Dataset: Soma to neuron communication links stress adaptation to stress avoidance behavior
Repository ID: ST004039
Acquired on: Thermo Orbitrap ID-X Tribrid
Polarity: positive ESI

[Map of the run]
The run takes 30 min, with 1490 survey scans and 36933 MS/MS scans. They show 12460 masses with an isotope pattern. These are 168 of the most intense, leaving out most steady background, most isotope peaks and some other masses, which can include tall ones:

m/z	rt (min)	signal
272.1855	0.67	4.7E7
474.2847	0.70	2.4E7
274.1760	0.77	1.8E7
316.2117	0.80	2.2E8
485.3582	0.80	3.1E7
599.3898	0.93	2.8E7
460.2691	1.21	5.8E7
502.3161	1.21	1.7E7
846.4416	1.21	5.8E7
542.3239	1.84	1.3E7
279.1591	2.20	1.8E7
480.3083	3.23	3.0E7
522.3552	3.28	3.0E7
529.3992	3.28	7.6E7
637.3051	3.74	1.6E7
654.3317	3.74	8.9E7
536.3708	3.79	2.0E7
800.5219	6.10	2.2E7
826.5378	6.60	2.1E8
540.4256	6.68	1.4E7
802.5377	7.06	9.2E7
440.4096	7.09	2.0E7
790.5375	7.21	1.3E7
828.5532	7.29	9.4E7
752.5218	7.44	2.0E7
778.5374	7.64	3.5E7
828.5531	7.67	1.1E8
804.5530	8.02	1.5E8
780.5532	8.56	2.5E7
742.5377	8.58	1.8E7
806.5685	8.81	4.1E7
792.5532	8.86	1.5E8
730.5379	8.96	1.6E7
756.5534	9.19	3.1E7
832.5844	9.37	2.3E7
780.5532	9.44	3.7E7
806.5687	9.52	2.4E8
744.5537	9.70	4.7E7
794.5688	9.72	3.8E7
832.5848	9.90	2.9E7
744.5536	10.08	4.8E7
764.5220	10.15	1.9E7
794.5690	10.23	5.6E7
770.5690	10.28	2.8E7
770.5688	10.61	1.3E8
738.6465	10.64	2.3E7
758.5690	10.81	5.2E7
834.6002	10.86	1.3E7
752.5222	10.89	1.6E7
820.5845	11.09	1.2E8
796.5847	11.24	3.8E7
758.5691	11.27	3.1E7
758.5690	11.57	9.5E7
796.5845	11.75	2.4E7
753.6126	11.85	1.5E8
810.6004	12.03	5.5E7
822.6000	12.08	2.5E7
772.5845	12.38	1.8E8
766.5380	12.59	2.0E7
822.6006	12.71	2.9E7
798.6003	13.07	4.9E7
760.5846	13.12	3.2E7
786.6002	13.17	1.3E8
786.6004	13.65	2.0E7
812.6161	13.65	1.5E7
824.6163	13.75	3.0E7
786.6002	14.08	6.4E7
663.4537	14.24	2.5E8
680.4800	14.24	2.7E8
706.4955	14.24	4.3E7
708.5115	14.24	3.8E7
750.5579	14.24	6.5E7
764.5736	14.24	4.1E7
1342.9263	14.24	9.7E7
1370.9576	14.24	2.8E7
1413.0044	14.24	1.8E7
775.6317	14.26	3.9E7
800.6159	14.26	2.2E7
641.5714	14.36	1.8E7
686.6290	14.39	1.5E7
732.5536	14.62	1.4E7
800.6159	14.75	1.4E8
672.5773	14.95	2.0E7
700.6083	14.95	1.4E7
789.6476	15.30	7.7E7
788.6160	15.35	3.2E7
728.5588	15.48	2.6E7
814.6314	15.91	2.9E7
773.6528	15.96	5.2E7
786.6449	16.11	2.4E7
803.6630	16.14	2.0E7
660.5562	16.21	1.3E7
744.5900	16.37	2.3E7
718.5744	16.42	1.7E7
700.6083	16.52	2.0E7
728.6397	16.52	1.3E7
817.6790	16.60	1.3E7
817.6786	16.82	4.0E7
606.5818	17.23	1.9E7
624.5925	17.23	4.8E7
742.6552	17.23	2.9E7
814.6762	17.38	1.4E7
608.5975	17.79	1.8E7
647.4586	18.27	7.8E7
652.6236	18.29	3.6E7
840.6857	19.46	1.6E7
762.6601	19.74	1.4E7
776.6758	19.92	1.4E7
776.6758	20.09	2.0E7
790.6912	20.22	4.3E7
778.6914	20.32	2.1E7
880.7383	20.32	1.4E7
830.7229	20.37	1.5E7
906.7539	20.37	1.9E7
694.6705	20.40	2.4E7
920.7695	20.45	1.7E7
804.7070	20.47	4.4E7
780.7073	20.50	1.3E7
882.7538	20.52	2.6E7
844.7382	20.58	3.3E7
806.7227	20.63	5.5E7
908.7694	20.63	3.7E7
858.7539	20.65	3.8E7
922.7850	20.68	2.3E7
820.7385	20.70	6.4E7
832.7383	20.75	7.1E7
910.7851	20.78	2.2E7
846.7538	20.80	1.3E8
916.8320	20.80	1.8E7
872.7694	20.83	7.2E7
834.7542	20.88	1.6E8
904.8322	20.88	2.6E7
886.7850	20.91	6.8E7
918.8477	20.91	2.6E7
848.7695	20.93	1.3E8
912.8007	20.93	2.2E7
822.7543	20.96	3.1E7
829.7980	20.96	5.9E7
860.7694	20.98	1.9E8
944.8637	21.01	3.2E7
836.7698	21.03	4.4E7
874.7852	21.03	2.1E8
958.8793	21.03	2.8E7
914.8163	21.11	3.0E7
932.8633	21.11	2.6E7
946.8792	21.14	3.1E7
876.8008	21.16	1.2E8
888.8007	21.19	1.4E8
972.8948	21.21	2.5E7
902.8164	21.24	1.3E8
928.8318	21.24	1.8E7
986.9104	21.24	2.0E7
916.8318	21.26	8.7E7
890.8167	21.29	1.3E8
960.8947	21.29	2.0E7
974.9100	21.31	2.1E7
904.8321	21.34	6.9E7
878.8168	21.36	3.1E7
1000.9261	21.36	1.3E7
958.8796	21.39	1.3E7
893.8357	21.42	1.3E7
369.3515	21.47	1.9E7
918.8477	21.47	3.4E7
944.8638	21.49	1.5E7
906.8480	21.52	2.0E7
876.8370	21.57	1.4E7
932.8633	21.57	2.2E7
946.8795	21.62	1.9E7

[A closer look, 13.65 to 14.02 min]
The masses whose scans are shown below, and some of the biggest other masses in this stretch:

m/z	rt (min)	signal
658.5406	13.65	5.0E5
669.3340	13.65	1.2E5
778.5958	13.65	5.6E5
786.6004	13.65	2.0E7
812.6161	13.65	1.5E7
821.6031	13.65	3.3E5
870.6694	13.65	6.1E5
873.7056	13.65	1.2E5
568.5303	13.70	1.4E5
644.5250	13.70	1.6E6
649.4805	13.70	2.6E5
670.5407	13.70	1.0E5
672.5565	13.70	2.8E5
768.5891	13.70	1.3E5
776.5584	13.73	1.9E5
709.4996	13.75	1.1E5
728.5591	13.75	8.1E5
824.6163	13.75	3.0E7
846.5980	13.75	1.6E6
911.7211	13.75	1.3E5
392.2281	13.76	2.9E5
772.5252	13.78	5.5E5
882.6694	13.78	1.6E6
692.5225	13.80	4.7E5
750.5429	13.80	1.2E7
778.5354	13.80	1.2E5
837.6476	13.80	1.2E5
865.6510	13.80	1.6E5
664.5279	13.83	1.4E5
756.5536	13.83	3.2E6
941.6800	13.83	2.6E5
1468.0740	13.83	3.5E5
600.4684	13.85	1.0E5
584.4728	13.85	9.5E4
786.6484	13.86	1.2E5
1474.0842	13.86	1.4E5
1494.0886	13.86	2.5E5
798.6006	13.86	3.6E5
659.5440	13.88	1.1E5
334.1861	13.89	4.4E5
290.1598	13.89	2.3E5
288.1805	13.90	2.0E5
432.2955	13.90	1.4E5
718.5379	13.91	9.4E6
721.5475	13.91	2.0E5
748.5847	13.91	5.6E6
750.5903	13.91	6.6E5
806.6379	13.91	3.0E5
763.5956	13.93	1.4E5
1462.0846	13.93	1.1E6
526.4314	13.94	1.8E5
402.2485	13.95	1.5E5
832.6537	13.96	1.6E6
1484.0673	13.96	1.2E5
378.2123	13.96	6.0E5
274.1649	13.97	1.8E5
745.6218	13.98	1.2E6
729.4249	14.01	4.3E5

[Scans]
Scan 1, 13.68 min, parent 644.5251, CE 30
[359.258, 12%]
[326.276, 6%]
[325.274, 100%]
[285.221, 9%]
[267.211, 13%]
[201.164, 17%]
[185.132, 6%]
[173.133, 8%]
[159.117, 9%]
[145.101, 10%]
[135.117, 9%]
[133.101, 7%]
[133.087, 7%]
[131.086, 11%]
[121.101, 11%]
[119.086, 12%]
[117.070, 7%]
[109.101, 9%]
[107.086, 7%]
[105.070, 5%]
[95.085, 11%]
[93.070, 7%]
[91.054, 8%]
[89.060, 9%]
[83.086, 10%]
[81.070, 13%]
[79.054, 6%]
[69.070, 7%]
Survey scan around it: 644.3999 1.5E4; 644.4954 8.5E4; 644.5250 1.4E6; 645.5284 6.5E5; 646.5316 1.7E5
C40H70NO5+; most likely C40H66O5 as [M+NH4]+. No structure assigned.
Annotated peaks:
m/z 359.258 C23H35O3+
m/z 325.274 C20H37O3+
m/z 285.221 C20H29O+
m/z 267.211 C20H27+
m/z 201.164 C15H21+
m/z 185.132 C14H17+
m/z 173.133 C13H17+
m/z 159.117 C12H15+
m/z 145.101 C11H13+
m/z 135.117 C10H15+
m/z 133.101 C10H13+
m/z 131.086 C10H11+
m/z 121.101 C9H13+
m/z 119.086 C9H11+
m/z 117.070 C9H9+
m/z 109.101 C8H13+
m/z 107.086 C8H11+
m/z 105.070 C8H9+
m/z 95.085 C7H11+
m/z 93.070 C7H9+
m/z 91.054 C7H7+
m/z 83.086 C6H11+
m/z 81.070 C6H9+
m/z 79.054 C6H7+
m/z 69.070 C5H9+

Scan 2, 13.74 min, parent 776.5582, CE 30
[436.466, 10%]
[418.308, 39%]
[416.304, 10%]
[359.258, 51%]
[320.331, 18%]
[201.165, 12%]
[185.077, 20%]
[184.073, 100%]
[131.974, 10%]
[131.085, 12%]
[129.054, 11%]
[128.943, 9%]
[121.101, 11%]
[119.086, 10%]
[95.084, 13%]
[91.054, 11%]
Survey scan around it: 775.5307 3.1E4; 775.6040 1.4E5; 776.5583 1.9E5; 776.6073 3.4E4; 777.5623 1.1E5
Ion formula C45H79NO7P+; adduct and structure open. Likely class: Glycerophospholipids.
Annotated peaks:
m/z 418.308 C22H45NO4P+
m/z 359.258 C23H35O3+
m/z 320.331 C22H42N+
m/z 184.073 C5H15NO4P+
m/z 131.085 C10H11+
m/z 129.054 C6H9O3+
m/z 121.101 C9H13+
m/z 119.086 C9H11+
m/z 95.084 C7H11+
m/z 91.054 C7H7+

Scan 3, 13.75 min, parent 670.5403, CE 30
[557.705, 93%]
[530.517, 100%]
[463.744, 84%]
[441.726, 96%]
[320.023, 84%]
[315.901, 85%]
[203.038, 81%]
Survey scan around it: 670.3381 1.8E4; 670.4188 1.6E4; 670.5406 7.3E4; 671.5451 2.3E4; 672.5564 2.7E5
Reads as inorganic or metal-containing ion.

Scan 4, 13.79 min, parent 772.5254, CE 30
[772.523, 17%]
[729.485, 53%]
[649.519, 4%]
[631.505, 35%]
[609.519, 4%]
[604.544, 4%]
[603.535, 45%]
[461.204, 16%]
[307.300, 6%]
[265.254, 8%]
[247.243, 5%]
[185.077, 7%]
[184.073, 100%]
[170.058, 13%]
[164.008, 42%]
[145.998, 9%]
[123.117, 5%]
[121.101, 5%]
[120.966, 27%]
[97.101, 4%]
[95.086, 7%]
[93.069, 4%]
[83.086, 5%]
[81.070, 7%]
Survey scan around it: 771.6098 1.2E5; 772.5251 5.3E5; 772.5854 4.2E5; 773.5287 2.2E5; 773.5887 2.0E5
Ion formula C43H76NNaO7P+; adduct and structure open. Another ion of the same compound would help confirm this.
Annotated peaks:
m/z 772.523 C43H76NNaO7P+ (precursor)
m/z 604.544 C42H70NO+
m/z 603.535 C39H71O4+
m/z 164.008 C2H8NNaO4P+
m/z 145.998 C2H6NNaO3P+
m/z 123.117 C9H15+
m/z 121.101 C9H13+
m/z 97.101 C7H13+
m/z 95.086 C7H11+
m/z 93.069 C7H9+
m/z 83.086 C6H11+
m/z 81.070 C6H9+

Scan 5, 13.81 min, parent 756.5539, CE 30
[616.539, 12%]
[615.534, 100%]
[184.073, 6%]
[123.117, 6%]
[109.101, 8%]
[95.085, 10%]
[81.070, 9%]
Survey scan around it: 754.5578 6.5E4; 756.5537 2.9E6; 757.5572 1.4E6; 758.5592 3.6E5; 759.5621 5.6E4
Ion formula C42H79NO8P+; adduct and structure open.
Annotated peaks:
m/z 615.534 C40H71O4+
m/z 184.073 C5H15NO4P+
m/z 123.117 C9H15+
m/z 109.101 C8H13+
m/z 95.085 C7H11+
m/z 81.070 C6H9+

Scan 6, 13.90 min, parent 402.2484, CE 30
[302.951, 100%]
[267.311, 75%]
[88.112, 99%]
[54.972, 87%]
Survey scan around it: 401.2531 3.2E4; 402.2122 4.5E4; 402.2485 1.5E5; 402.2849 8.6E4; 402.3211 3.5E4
Ion formula probably C20H36NO7+. Another ion of the same compound would help confirm this. Much of the strong signal is not assigned to this ion. The spectrum may be mixed.

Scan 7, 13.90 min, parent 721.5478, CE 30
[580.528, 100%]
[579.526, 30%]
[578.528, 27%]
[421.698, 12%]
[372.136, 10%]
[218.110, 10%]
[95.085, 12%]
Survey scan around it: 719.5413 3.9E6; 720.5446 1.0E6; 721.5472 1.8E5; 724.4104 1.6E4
Neutral losses: C2H8NO4P to 580.528. Small ions: 95.085 C7H11+. No formula scored well. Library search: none.

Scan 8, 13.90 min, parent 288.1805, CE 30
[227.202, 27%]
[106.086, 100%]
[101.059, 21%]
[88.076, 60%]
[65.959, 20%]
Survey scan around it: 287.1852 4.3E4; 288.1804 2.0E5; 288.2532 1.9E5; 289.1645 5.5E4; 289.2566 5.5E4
Ion formula probably C14H26NO5+. This scan alone may not settle the call. The spectrum may be mixed.
Annotated peaks:
m/z 106.086 C4H12NO2+
m/z 101.059 C5H9O2+
m/z 88.076 C4H10NO+

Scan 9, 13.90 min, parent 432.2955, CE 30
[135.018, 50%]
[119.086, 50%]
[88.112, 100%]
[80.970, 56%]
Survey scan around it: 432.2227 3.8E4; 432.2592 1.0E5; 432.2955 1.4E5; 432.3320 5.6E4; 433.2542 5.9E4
Ion formula probably C22H42NO7+. This scan alone may not settle the call. The spectrum may be mixed.
Annotated peaks:
m/z 119.086 C9H11+
m/z 88.112 C5H14N+

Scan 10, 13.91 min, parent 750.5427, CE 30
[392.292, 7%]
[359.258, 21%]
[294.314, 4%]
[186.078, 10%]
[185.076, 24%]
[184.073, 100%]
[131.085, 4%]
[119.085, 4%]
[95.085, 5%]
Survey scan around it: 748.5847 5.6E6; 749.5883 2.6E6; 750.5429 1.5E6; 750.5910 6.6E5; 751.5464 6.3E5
Ion formula probably C43H77NO7P+. Likely class: Glycerophospholipids.
Annotated peaks:
m/z 392.292 C20H43NO4P+
m/z 359.258 C23H35O3+
m/z 184.073 C5H15NO4P+
m/z 131.085 C10H11+
m/z 119.085 C9H11+
m/z 95.085 C7H11+

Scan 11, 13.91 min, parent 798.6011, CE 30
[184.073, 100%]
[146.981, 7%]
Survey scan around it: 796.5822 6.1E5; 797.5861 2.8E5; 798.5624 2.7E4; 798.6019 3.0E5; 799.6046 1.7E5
Ion formula probably C45H85NO8P+.
Annotated peaks:
m/z 184.073 C5H15NO4P+

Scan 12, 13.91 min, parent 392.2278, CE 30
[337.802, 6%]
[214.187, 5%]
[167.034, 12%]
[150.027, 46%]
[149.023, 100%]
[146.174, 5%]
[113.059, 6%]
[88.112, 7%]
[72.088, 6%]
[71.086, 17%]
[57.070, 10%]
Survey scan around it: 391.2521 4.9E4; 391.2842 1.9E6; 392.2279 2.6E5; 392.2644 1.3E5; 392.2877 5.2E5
Ion formula probably C18H34NO8+. Another ion of the same compound would help confirm this. The spectrum may be mixed.
Annotated peaks:
m/z 167.034 C8H7O4+
m/z 149.023 C8H5O3+
m/z 113.059 C6H9O2+
m/z 88.112 C5H14N+
m/z 71.086 C5H11+
m/z 57.070 C4H9+

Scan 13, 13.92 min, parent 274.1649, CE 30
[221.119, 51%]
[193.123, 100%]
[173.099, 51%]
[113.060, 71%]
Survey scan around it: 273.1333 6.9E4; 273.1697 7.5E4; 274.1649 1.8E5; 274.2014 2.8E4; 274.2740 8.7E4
Ion formula probably C13H24NO5+.
Annotated peaks:
m/z 193.123 C12H17O2+
m/z 113.060 C6H9O2+

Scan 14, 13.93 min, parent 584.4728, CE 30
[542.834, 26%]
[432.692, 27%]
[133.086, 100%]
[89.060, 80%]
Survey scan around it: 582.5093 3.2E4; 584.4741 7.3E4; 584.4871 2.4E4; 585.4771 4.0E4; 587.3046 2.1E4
C30H66NO9+; most likely C30H62O9 as [M+NH4]+. No structure assigned.
Annotated peaks:
m/z 133.086 C6H13O3+
m/z 89.060 C4H9O2+
Ranked candidates for C30H62O9 [M+NH4]+:
CCCCCCCCCCCCCCOCCOCCOCCOCCOCCOCCOCCOCCO (0.34)
CCCCCCCCOCCOCCOCCOCCOCCOCCOCCOCCOCCCCCC (0.05)
CCCCCCCOCCOCCOCCOCCOCCOCCOCCOCCOCCCCCCC (0.05)
other (0.56)

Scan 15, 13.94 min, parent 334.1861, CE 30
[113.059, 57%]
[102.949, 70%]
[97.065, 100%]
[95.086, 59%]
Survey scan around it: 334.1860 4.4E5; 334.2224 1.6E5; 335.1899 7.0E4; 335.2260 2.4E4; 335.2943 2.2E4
Ion formula probably C15H28NO7+. This scan alone may not settle the call.
Annotated peaks:
m/z 113.059 C6H9O2+
m/z 97.065 C6H9O+
m/z 95.086 C7H11+

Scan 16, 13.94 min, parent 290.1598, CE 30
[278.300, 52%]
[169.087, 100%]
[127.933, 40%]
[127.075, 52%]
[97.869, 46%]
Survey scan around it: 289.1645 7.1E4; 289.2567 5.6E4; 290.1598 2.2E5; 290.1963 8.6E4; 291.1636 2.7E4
Ion formula C13H24NO6+; adduct and structure open. This scan alone may not settle the call.

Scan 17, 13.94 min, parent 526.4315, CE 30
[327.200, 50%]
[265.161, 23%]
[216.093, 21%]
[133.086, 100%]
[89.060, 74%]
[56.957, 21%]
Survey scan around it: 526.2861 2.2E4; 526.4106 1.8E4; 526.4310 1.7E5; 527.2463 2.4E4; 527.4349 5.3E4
C27H60NO8+; most likely C27H56O8 as [M+NH4]+. No structure assigned.
Annotated peaks:
m/z 327.200 C14H31O8+
Ranked candidates for C27H56O8 [M+NH4]+:
CCCCCCCCCCCCCOCCOCCOCCOCCOCCOCCOCCO (0.13)
CCCCCCCCCCCC(C)OCCOCCOCCOCCOCCOCCOCCO (in silico) (0.04)
other (0.83)

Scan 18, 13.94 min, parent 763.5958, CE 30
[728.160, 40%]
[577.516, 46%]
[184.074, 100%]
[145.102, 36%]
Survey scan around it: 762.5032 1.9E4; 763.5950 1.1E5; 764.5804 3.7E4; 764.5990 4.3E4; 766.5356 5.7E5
C41H84N2O8P+; most likely C41H80NO8P as [M+NH4]+. No structure assigned.
Annotated peaks:
m/z 184.074 C5H15NO4P+

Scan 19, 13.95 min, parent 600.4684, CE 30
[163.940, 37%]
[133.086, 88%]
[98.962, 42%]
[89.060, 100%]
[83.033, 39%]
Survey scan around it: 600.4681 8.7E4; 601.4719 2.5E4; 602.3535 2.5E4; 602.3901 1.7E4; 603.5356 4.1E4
[M+NH4]+ of C30H62O10; probably Polidocanol, CCCCCCCCCCCCOCCOCCOCCOCCOCCOCCOCCOCCOCCO or a near isomer.
Annotated peaks:
m/z 133.086 C6H13O3+
m/z 89.060 C4H9O2+
Ranked candidates for C30H62O10 [M+NH4]+:
Polidocanol, CCCCCCCCCCCCOCCOCCOCCOCCOCCOCCOCCOCCOCCO (0.32)
CCCCCCOCCOCCOCCOCCOCCOCCOCCOCCOCCOCCCCCC (0.08)
CCCCCCCOCCOCCOCCOCCOCCOCCOCCOCCOCCOCCCCC (0.07)
other (0.53)

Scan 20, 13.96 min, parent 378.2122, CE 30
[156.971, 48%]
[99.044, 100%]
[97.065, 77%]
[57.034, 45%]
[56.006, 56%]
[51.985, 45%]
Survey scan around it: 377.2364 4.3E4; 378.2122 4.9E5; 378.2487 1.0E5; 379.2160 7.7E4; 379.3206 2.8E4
C17H32NO8+; most likely C17H28O8 as [M+NH4]+. No structure assigned. This scan alone may not settle the call.
Annotated peaks:
m/z 99.044 C5H7O2+
m/z 97.065 C6H9O+
m/z 57.034 C3H5O+
Ranked candidates for C17H28O8 [M+NH4]+:
C(OCC(COCC1CO1)(COCC1CO1)COCC1CO1)C1CO1 (0.34)
CCC(=O)OCC(COC(=O)CC)(COC(=O)CC)COC(=O)CC (0.05)
other (0.61)

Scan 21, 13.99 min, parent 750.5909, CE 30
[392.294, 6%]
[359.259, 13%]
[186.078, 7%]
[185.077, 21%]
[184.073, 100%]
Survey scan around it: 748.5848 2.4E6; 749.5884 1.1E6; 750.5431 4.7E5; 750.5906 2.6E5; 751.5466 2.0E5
Ion formula probably C41H83NO8P+. The selected precursor is its M+2 isotope peak. The spectrum may be mixed.

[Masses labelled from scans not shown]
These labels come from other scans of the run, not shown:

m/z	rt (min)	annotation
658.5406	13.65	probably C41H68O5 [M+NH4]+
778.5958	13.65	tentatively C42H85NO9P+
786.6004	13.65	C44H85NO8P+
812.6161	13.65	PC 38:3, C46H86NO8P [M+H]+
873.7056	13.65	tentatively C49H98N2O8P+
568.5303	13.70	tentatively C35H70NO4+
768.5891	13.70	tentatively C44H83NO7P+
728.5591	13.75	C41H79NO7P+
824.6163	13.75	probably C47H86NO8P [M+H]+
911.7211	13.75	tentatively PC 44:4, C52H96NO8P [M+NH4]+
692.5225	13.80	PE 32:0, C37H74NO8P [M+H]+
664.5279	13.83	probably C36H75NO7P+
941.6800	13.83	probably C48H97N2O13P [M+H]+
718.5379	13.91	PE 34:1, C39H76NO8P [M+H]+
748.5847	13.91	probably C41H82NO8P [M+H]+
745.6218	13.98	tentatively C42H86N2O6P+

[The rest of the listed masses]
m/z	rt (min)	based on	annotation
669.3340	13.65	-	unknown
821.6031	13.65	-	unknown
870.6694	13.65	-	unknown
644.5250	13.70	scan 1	probably C40H66O5 [M+NH4]+
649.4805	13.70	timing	probably [M+Na]+ of the molecule that gives 644.5250 (C40H66O5)
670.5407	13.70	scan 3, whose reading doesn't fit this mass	unknown
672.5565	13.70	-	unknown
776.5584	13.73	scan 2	C45H79NO7P+
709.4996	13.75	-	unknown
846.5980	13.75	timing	probably [M+Na]+ of the molecule that gives 824.6163 (C47H86NO8P)
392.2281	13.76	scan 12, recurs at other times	tentatively C18H34NO8+ (the spectrum may be mixed) (perhaps background, or a peak's tail)
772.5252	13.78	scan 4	probably C43H76NNaO7P+
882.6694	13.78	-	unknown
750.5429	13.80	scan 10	tentatively C43H77NO7P+
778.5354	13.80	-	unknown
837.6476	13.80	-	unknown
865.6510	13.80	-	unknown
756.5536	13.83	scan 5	C42H79NO8P+
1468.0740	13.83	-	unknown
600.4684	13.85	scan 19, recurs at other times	likely Polidocanol or an isomer, C30H62O10 [M+NH4]+, usually a lab contaminant (perhaps background, or a peak's tail)
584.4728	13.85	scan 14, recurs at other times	probably C30H62O9 [M+NH4]+ (perhaps background, or a peak's tail)
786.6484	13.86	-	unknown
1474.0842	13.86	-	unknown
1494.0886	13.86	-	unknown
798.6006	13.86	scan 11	tentatively C45H85NO8P+
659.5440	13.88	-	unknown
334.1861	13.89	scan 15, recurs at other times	tentatively C15H28NO7+ (perhaps background, or a peak's tail)
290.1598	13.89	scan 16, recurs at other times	probably C13H24NO6+ (perhaps background, or a peak's tail)
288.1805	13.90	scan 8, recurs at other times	tentatively C14H26NO5+ (the spectrum may be mixed) (perhaps background, or a peak's tail)
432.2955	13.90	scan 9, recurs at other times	tentatively C22H42NO7+ (the spectrum may be mixed) (perhaps background, or a peak's tail)
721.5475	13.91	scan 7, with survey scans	probably an isotope peak of 718.5379
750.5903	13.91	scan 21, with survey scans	probably an isotope peak of 748.5847
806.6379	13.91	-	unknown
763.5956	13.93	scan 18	probably C41H80NO8P [M+NH4]+
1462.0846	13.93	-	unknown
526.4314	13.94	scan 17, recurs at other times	probably C27H56O8 [M+NH4]+ (perhaps background, or a peak's tail)
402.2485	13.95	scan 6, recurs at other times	tentatively C20H36NO7+ (the spectrum may be mixed) (perhaps background, or a peak's tail)
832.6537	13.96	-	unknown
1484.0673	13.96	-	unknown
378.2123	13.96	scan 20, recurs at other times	probably C17H28O8 [M+NH4]+ (perhaps background, or a peak's tail)
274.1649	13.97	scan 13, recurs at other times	tentatively C13H24NO5+ (perhaps background, or a peak's tail)
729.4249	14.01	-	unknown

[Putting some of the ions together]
- At 13.70 min, 2 masses probably come from one molecule, C40H66O5: 644.5250 [M+NH4]+ and 649.4805 [M+Na]+.
- At 13.75 min, 2 masses probably come from one molecule, C47H86NO8P: 824.6163 [M+H]+ and 846.5980 [M+Na]+.